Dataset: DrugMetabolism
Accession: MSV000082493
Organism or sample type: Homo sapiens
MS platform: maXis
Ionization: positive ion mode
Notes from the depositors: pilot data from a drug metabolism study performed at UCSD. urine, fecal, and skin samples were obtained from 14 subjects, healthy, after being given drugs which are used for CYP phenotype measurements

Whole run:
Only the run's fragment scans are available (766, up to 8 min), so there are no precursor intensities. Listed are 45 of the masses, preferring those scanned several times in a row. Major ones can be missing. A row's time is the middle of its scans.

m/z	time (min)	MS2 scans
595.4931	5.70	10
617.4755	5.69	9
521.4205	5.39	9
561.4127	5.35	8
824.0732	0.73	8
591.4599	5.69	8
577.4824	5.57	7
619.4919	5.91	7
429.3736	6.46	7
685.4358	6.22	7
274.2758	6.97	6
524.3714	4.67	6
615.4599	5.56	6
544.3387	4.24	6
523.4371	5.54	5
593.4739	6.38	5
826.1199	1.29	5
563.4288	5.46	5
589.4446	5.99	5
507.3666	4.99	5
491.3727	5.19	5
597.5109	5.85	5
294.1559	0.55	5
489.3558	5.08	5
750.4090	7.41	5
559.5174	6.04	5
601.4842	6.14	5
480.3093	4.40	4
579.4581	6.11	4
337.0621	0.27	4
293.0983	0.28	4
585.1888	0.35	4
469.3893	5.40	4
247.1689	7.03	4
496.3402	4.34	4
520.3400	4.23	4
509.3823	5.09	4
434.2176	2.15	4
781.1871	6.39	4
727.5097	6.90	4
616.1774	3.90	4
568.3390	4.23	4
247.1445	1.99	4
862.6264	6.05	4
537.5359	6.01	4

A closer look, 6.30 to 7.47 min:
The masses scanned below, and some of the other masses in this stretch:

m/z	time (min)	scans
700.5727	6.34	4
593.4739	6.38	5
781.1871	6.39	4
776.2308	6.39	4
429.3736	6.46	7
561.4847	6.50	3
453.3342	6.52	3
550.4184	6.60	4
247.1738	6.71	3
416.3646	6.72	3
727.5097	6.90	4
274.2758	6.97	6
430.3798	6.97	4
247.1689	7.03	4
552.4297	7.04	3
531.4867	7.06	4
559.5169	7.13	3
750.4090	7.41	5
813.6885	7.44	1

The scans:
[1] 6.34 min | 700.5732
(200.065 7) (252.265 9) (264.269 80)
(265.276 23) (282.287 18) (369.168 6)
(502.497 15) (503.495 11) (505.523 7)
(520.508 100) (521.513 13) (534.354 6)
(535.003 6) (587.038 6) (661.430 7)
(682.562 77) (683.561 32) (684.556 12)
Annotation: HexCer 18:1;O2/16:0, C40H77NO8, [M+H]+; hexosylceramide by its class-specific fragments.
Peaks:
264.269 C18H34N+
502.497 C34H64NO+ (C6H14O7 lost)
520.508 C34H66NO2+ (C6H12O6 lost)
682.562 C40H76NO7+ (H2O lost)

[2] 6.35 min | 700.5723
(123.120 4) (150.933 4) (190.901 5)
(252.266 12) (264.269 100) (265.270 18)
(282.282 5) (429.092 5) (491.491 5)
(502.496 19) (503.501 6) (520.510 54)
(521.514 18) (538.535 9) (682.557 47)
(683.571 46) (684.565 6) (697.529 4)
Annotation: hexosylceramide; HexCer 18:1;O2/16:0; C40H77NO8; [M+H]+.
Peaks:
264.269 C18H34N+
502.496 C34H64NO+ (C6H14O7 lost)
520.510 C34H66NO2+ (C6H12O6 lost)
538.535 C38H68N+

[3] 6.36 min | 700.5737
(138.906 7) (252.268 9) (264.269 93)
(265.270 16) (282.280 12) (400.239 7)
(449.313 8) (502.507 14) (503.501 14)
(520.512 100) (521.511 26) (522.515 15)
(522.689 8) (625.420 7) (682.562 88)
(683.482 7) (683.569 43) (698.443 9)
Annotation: Fragments are those of a hexosylceramide. Mass fits HexCer 18:1;O2/16:0, C40H77NO8, as [M+H]+.
Peaks:
252.268 C17H34N+
264.269 C18H34N+
282.280 C18H36NO+
449.313 C23H45O8+
520.512 C34H66NO2+ (C6H12O6 lost)
521.511 C38H65+
682.562 C40H76NO7+ (H2O lost)

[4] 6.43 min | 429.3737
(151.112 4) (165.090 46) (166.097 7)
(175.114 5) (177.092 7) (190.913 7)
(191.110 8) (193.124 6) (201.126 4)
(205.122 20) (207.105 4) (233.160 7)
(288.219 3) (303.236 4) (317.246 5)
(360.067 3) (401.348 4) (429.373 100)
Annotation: Ion formula C29H49O2+; adduct and structure open. Confidence 0.98.
Peaks:
151.112 C10H15O+
165.090 C10H13O2+
205.122 C13H17O2+
317.246 C21H33O2+ (C8H16 lost)
429.373 C29H49O2+ (precursor)

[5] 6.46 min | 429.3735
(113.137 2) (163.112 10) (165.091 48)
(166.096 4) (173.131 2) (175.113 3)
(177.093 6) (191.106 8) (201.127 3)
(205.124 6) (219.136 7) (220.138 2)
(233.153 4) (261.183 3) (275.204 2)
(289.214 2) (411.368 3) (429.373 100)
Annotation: Ion formula C29H49O2+; adduct and structure open. Confidence 0.99. Class: Prenol lipids.
Possible structures (probability):
Cc1c(C)c2c(c(C)c1O)C=CC(C)(CCCC(C)CCCC(C)CCCC(C)C)O2 as [M+H]+ (0.12)
Tocopherylquinone, CC1=C(C)C(=O)C(CCC(C)(O)CCCC(C)CCCC(C)CCCC(C)C)=C(C)C1=O as [M+H-H2O]+ (0.09)
Cc1c(C)c2c(c(C)c1O)CCC(C)(CCCC(C)CCCC(C)CCCC(C)(C)O)O2 as [M+H-H2O]+ (0.04)
13-hydroxy-alpha-tocopherol, Cc1c(C)c2c(c(C)c1O)CCC(C)(CCCC(C)CCCC(C)CCCC(C)CO)O2 as [M+H-H2O]+ (0.03)
something else (0.72)
Peaks:
163.112 C11H15O+
165.091 C10H13O2+
175.113 C12H15O+
191.106 C12H15O2+
201.127 C14H17O+
233.153 C15H21O2+ (C14H28 lost)
261.183 C17H25O2+ (C12H24 lost)
289.214 C19H29O2+ (C10H20 lost)
429.373 C29H49O2+ (precursor)

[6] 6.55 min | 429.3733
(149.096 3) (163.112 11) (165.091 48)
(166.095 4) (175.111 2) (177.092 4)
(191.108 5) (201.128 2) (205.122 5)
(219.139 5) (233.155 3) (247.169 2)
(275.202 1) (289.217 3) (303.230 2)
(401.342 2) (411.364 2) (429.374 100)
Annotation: Ion formula C29H49O2+; adduct and structure open. Confidence 0.98. Class: Prenol lipids.
Peaks:
149.096 C10H13O+
163.112 C11H15O+
165.091 C10H13O2+
175.111 C12H15O+
177.092 C11H13O2+
191.108 C12H15O2+
201.128 C14H17O+
205.122 C13H17O2+
219.139 C14H19O2+
233.155 C15H21O2+ (C14H28 lost)
289.217 C19H29O2+ (C10H20 lost)
411.364 C29H47O+ (H2O lost)
429.374 C29H49O2+ (precursor)

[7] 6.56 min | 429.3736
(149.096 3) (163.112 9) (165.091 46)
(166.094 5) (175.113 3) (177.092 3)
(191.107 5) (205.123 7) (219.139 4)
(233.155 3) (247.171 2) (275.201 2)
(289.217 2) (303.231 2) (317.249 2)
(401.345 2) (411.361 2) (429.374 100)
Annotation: Ion formula C29H49O2+; adduct and structure open. Confidence 0.99. Class: Prenol lipids.
Peaks:
149.096 C10H13O+
163.112 C11H15O+
165.091 C10H13O2+
175.113 C12H15O+
177.092 C11H13O2+
191.107 C12H15O2+
205.123 C13H17O2+
219.139 C14H19O2+
233.155 C15H21O2+ (C14H28 lost)
275.201 C18H27O2+ (C11H22 lost)
289.217 C19H29O2+ (C10H20 lost)
303.231 C20H31O2+ (C9H18 lost)
317.249 C21H33O2+ (C8H16 lost)
411.361 C29H47O+ (H2O lost)
429.374 C29H49O2+ (precursor)

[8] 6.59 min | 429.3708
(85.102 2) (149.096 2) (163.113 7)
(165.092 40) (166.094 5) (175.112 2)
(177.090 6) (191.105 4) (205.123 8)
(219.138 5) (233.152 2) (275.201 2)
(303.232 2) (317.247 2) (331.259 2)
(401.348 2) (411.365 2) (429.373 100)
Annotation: Ion formula C29H49O2+; adduct and structure open. Confidence 0.98. Class: Prenol lipids.
Possible structures for C29H48O2 [M+H]+ (probability):
Cc1c(C)c2c(c(C)c1O)CCC(C)(C=CCC(C)CCCC(C)CCCC(C)C)O2 (0.26)
something else (0.74)
Peaks:
85.102 C6H13+
149.096 C10H13O+
163.113 C11H15O+
165.092 C10H13O2+
175.112 C12H15O+
177.090 C11H13O2+
205.123 C13H17O2+
219.138 C14H19O2+
275.201 C18H27O2+ (C11H22 lost)
303.232 C20H31O2+ (C9H18 lost)
411.365 C29H47O+ (H2O lost)
429.373 C29H49O2+ (precursor)

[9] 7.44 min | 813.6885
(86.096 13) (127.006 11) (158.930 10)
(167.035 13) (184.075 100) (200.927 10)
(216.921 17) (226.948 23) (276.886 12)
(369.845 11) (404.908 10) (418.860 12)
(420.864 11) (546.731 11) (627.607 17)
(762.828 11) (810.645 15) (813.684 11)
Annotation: [M+H]+ of SM 42:2;O2, C47H93N2O6P (rule-based lipid annotation). Only the total of carbons and double bonds is known.
Peaks:
86.096 C5H12N+
184.075 C12H10NO+
813.684 C47H94N2O6P+ (precursor)

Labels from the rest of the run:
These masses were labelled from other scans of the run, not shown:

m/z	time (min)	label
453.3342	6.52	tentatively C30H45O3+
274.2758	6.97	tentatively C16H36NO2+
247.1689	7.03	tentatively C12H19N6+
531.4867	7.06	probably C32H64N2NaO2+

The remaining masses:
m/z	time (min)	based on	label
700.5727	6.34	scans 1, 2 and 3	HexCer 18:1;O2/16:0, C40H77NO8 [M+H]+
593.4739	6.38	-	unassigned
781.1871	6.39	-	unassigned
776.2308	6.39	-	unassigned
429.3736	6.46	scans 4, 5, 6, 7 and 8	C29H49O2+
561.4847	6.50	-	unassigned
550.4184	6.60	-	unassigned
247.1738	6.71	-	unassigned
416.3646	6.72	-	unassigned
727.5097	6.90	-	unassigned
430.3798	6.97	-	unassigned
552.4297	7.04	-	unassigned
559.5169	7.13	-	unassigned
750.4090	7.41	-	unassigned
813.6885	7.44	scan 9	SM 42:2;O2, C47H93N2O6P [M+H]+